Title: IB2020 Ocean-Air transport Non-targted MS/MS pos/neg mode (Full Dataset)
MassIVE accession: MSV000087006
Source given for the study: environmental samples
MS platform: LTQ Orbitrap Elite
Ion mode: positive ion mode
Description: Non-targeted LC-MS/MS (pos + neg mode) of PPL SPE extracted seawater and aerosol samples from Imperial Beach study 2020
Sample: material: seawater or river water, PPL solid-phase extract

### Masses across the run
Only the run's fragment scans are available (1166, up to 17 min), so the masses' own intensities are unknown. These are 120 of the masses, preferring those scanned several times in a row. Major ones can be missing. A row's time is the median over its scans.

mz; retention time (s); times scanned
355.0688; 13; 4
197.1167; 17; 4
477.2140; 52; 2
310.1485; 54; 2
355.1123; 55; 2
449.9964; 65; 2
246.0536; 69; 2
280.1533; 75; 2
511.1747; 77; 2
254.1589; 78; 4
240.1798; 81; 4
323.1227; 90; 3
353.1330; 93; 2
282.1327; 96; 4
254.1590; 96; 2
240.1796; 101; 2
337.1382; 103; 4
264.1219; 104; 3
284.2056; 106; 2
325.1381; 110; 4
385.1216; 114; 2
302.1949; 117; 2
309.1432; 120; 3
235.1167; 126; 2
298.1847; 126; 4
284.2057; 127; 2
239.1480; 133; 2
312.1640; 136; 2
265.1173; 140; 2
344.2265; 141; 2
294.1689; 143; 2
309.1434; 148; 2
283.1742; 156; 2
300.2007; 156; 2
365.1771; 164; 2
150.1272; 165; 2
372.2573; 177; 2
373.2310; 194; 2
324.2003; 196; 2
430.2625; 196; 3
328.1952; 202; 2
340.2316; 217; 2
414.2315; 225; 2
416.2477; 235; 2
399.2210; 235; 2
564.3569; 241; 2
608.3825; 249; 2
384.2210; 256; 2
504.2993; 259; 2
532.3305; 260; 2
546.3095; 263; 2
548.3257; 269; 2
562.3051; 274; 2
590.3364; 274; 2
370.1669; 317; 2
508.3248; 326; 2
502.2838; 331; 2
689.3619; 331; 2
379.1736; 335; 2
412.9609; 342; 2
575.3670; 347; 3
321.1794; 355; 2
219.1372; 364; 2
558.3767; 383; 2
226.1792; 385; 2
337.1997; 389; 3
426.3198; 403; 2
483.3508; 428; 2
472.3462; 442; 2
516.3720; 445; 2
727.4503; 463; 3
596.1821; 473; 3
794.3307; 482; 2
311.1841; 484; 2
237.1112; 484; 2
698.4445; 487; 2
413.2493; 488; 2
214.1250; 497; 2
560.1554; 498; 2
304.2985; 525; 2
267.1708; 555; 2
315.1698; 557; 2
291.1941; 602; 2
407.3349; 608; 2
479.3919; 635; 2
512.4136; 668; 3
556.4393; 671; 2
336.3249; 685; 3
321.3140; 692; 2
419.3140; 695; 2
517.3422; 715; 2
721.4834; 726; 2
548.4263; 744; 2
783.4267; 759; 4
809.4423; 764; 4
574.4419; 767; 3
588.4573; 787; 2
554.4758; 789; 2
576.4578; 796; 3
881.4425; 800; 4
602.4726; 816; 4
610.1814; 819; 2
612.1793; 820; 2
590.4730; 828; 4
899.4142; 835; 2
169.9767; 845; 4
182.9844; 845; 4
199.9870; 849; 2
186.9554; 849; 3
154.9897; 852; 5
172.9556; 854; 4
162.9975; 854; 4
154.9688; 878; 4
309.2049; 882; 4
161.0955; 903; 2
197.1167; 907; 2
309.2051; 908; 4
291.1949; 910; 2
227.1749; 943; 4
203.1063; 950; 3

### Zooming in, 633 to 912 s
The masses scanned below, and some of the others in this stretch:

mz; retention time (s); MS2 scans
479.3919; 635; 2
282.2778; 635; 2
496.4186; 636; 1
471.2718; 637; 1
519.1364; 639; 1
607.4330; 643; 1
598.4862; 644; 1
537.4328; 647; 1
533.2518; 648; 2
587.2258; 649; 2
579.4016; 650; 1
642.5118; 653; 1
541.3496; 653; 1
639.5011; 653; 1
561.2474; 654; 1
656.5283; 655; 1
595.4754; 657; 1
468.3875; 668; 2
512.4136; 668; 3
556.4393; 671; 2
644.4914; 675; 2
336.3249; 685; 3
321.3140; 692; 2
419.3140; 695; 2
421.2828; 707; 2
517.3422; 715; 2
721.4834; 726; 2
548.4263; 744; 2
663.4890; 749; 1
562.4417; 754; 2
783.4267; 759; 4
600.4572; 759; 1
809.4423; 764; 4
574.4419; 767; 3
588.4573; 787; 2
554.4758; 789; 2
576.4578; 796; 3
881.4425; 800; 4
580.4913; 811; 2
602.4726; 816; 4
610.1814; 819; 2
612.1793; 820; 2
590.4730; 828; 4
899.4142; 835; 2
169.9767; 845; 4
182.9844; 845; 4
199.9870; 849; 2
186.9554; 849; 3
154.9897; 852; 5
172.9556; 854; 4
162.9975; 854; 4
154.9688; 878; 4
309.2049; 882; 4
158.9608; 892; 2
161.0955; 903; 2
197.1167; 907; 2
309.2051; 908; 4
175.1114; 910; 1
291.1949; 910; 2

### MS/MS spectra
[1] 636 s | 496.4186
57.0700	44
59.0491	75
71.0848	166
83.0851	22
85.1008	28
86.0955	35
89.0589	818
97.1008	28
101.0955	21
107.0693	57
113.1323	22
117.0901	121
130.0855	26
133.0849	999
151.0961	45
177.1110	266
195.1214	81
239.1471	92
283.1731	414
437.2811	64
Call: Ion C26H58NO7+, likely [M+NH4]+ of C26H54O7; structure open. Estimated probability 0.89.

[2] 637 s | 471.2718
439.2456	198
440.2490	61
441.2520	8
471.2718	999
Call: Losses from the precursor: CH4O to 439.2456. Ion formula probably C28H39O6+. Estimated probability 0.81.
Chance of each structure for C28H38O6 [M+H]+:
methyl lucidenate F, COC(=O)CCC(C)C1CC(=O)C2(C)C3=C(C(=O)CC12C)C1(C)CCC(=O)C(C)(C)C1CC3=O, p=12%
not listed, p=88%

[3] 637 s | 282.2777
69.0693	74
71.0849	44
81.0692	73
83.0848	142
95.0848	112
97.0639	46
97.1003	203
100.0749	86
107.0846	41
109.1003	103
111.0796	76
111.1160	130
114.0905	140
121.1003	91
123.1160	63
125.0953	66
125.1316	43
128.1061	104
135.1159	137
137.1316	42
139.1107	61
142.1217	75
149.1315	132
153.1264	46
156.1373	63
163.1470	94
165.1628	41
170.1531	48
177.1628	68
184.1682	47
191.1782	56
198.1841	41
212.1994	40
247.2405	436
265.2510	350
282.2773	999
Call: Losses from the precursor: NH3 to 265.2510, H2O + NH3 to 247.2405. Peaks explained: 265.2510 C18H33O+, 247.2405 C18H31+, 97.1003 C7H13+. A weak lead: FA 18:1 amide, C18H35NO, [M+H]+. Estimated probability 0.51.

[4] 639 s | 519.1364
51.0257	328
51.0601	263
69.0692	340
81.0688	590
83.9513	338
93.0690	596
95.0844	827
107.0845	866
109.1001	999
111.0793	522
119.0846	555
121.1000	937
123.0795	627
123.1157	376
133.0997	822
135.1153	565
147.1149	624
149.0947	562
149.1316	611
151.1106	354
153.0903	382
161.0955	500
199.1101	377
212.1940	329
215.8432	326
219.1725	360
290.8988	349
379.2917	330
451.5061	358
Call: Reads as siloxane background ion. A better scan would help confirm this. Estimated probability 0.93.

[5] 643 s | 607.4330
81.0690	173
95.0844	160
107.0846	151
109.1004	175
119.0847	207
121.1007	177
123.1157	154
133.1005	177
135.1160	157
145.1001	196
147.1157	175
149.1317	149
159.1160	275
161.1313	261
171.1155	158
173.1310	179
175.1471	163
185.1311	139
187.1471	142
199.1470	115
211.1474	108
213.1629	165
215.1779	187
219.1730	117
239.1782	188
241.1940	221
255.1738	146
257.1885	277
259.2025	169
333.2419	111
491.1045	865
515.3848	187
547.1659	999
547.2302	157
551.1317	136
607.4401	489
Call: Ion formula probably C39H59O5+. A better scan would help confirm this. Estimated probability 0.85.

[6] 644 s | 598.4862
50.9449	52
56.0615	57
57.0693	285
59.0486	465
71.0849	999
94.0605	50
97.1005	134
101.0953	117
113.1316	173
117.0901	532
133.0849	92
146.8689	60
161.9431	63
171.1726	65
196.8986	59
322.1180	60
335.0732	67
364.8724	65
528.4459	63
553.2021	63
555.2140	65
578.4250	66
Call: Fragment formulas: 117.0901 C6H13O2+, 71.0849 C5H11+. Ion C31H68NO9+, likely [M+NH4]+ of C31H64O9; structure open. Estimated probability 0.87. Class: Organooxygen compounds.

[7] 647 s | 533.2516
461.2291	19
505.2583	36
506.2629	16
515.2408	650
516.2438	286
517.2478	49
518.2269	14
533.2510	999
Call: Losses from the precursor: H2O to 515.2408. Assigned product ions: 515.2408 C33H31N4O2+, 505.2583 C32H33N4O2+. Ion formula probably C33H33N4O3+. Estimated probability 0.60.

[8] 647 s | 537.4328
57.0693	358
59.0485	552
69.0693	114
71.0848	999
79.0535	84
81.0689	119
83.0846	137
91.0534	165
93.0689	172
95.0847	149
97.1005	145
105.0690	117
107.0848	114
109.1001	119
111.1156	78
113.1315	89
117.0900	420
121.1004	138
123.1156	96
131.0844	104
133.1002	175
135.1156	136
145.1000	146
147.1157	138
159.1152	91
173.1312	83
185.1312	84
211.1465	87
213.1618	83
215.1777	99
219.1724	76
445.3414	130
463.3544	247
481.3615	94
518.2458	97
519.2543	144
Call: Ion C29H61O8+, likely [M+H]+ of C29H60O8; structure open. Estimated probability 0.77. Class: Organooxygen compounds. A better scan would help confirm this.
Chance of each structure for C29H60O8 [M+H]+:
CCCCCCCCOCC(C)OCC(C)OCC(C)OCC(C)OCC(C)OCC(C)OCC(C)O (in silico), p=10%
not listed, p=90%

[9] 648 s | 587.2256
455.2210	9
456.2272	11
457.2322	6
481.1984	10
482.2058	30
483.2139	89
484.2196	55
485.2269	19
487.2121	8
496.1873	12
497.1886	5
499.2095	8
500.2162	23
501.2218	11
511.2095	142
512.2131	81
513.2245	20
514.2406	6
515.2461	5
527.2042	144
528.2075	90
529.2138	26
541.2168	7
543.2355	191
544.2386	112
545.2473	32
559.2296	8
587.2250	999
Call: Losses from the precursor: CO2 to 543.2355, C2H4O2 to 527.2042, C2H2O3 to 513.2245. Ion formula probably C35H31N4O5+. A better scan would help confirm this.

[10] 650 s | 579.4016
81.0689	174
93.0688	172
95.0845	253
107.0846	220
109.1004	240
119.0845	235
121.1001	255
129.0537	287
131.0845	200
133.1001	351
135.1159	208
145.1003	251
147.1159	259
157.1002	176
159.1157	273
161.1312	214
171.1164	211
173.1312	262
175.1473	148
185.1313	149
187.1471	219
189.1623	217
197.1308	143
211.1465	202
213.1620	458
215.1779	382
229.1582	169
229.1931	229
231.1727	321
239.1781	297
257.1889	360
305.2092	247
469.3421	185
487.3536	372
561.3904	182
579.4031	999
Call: Assigned ions: 215.1779 C16H23+, 213.1620 C16H21+. Precursor ion composition C37H55O5+; no structure assigned.

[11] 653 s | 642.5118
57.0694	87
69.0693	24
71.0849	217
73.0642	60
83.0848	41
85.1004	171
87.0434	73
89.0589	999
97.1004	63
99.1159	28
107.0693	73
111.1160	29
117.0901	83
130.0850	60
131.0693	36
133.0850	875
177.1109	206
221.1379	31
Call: Peaks explained: 177.1109 C8H17O4+, 133.0850 C6H13O3+, 89.0589 C4H9O2+, 85.1004 C6H13+, 71.0849 C5H11+, 57.0694 C4H9+. Composition C33H72NO10+; not identified further. Estimated probability 1.00. Class: Organooxygen compounds.

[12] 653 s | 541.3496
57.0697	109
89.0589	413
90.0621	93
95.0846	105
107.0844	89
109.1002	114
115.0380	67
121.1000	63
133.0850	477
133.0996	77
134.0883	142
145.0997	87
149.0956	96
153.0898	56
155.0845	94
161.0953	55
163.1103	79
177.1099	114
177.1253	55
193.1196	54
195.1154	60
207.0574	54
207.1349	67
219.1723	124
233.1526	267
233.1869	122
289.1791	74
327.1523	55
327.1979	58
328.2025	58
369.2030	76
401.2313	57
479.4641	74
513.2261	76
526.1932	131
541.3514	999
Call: Assigned product ions: 233.1526 C15H21O2+, 219.1723 C15H23O+. Ion formula probably C33H49O6+. Estimated probability 0.55.

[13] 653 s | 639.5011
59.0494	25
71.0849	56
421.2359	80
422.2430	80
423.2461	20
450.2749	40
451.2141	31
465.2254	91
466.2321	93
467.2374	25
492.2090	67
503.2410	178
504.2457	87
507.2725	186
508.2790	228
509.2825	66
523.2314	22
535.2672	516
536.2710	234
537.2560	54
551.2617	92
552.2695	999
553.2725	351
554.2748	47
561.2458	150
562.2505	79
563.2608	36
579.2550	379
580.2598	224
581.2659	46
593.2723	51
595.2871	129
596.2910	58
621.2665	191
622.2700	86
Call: Ion formula probably C34H71O10+. This ion alone may not settle the call. Some main peaks are unassigned, so the spectrum may be mixed.

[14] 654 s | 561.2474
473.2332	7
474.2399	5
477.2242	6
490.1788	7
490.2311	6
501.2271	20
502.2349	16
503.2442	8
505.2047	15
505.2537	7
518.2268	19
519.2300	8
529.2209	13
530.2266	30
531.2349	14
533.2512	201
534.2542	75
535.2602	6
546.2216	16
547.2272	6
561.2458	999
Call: Losses from the precursor: CO to 533.2512. Assigned product ions: 533.2512 C33H33N4O3+, 531.2349 C33H31N4O3+, 529.2209 C33H29N4O3+. Ion C34H33N4O4+, likely [M+H]+ of C34H32N4O4; structure open. Estimated probability 0.70. Class: Tetrapyrroles and derivatives.

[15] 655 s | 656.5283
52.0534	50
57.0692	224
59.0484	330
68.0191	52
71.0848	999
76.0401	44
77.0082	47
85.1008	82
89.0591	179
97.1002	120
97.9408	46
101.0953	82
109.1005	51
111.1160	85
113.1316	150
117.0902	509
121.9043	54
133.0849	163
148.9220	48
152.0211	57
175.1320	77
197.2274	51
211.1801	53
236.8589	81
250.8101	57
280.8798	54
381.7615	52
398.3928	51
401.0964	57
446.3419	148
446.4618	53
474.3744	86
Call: Assigned product ions: 117.0902 C6H13O2+, 71.0848 C5H11+. Ion C34H74NO10+, likely [M+NH4]+ of C34H70O10; structure open. Estimated probability 0.79. Class: Organooxygen compounds.

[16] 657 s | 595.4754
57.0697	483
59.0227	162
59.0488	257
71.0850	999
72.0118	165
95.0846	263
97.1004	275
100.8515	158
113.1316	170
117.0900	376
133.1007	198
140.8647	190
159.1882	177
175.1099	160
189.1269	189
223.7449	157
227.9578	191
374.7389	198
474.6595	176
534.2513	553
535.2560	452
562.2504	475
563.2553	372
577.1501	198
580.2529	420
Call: Ion formula probably C32H67O9+. A better scan would help confirm this.

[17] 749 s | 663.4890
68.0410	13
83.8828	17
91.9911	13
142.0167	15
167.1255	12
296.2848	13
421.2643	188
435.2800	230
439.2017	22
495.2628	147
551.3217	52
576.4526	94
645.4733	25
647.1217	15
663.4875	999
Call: Fragment formulas: 435.2800 C22H40N2NaO5+, 421.2643 C21H38N2NaO5+. Ion C36H68N2NaO7+, likely [M+Na]+ of C36H68N2O7; structure open. Estimated probability 0.97. Class: Carboxylic acids and derivatives.
Chance of each structure for C36H68N2O7 [M+Na]+:
CC(C)CCCCCCCCCCCC(=O)OC(CCCCCCCCCCC(C)C)CC(=O)NCC(=O)NC(CO)C(=O)O, p=22%
CC(C)CCCCCCCCCCCC(CC(=O)NCC(=O)NC(CO)C(=O)O)OC(=O)CCCCCCCCCCC(C)C (in silico), p=13%
CCCCCCCCCCCCCC(=O)OC(CCCCCCCC)CCCCCCCC(=O)NCC(=O)NC(CO)C(=O)O, p=8%
Topostin D (D640), CCCCCCCCCCCCCC(CC(=O)NCC(=O)NC(CO)C(=O)O)OC(=O)CCCCCCCCCCCC(C)C, p=5%
not listed, p=52%

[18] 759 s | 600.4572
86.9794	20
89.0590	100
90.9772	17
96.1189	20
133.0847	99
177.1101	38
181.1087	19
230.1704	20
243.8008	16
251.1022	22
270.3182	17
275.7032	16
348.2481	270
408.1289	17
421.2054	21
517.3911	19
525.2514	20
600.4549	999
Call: Ion formula probably C35H63NNaO5+. Estimated probability 0.53.
Chance of each structure for C35H63NO5 [M+Na]+:
CCCC=CCC=CCCCCCCCC(=O)OC(CCCCCCCC)CCCCCCCC(=O)NCC(=O)O, p=12%
CCCCC=CCC=CCCCCCCCC(=O)OC(CCCCCCCC)CCCCCCC(=O)NCC(=O)O, p=6%
CCCCCC=CCC=CCCCC(CCCCCCCC(=O)NCC(=O)O)OC(=O)CCCCCCCCCC, p=5%
CCCCCC=CCC=CCCCCCCCC(=O)OC(CCCCCCC)CCCCCCC(=O)NCC(=O)O, p=4%
CCCCCCC=CCC=CCCCCCCCCCC(=O)OC(CCCCC)CCCCCC(=O)NCC(=O)O, p=3%
not listed, p=70%

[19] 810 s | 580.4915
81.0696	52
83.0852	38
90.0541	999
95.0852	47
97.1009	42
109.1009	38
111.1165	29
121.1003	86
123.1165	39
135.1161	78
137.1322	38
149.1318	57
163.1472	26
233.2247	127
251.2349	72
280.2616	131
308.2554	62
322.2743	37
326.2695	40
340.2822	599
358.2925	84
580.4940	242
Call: Peaks explained: 358.2925 C20H40NO4+, 340.2822 C20H38NO3+, 280.2616 C18H34NO+, 233.2247 C17H29+, 121.1003 C9H13+, 90.0541 C3H8NO2+. Composition C35H66NO5+; not identified further. Estimated probability 1.00. Class: Carboxylic acids and derivatives.

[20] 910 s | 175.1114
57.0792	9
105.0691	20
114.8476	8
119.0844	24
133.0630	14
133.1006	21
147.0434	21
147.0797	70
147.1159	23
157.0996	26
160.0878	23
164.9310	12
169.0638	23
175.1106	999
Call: Assigned product ions: 157.0996 C12H13+, 147.1159 C11H15+, 147.0797 C10H11O+, 133.1006 C10H13+, 119.0844 C9H11+, 105.0691 C8H9+. Composition C12H15O+; not identified further. Estimated probability 1.00.

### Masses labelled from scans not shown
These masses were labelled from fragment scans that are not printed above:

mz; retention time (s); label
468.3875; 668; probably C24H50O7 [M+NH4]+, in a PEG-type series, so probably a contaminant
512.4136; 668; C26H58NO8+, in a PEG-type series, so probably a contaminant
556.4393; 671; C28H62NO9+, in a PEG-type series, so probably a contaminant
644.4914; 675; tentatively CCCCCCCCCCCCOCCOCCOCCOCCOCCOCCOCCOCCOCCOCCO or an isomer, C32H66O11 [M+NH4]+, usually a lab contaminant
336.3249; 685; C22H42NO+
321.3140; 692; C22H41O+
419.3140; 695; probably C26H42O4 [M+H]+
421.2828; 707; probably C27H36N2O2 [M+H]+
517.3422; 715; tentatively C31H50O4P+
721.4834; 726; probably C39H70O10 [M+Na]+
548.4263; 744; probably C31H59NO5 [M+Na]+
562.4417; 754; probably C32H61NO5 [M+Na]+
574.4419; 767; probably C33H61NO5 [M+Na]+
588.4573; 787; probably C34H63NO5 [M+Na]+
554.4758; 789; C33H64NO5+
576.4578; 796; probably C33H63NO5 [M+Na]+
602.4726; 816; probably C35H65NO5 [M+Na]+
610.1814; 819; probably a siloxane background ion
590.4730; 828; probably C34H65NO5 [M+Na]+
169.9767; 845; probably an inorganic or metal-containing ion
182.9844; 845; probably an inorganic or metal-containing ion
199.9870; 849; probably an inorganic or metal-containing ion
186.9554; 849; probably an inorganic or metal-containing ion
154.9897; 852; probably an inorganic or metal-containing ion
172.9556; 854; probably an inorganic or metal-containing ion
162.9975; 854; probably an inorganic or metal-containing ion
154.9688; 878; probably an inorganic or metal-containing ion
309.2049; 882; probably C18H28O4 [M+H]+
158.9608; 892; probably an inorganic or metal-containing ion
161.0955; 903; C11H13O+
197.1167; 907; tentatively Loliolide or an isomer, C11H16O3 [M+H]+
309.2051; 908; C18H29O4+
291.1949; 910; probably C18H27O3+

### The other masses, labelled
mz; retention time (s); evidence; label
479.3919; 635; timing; probably [M+H]+ of the molecule that gives 496.4186 (C26H54O7)
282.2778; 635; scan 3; tentatively FA 18:1 amide, C18H35NO [M+H]+, usually a lab contaminant
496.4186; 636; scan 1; probably C26H54O7 [M+NH4]+
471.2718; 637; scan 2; tentatively C28H39O6+
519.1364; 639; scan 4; probably a siloxane background ion
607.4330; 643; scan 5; tentatively C39H59O5+
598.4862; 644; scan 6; probably C31H64O9 [M+NH4]+
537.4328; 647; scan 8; probably C29H60O8 [M+H]+
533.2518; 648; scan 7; tentatively C33H33N4O3+
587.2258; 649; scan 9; tentatively C35H31N4O5+
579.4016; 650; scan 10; C37H55O5+
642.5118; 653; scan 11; C33H72NO10+
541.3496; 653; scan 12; tentatively C33H49O6+
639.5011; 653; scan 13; tentatively C34H71O10+ (the spectrum may be mixed)
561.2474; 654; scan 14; probably C34H32N4O4 [M+H]+
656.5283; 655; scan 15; probably C34H70O10 [M+NH4]+
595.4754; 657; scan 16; tentatively C32H67O9+
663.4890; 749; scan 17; probably C36H68N2O7 [M+Na]+
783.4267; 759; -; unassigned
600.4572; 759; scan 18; tentatively C35H63NNaO5+
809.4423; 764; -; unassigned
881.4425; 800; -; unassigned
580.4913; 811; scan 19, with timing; probably [M+H]+ of the molecule that gives 602.4726 (C35H65NO5)
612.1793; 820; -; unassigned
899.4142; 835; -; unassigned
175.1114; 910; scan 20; C12H15O+

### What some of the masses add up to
- At 636 s, 2 masses probably come from one molecule, C26H54O7: 496.4186 [M+NH4]+ and 479.3919 [M+H]+.
- At 816 s, 2 masses probably come from one molecule, C35H65NO5: 602.4726 [M+Na]+ and 580.4913 [M+H]+.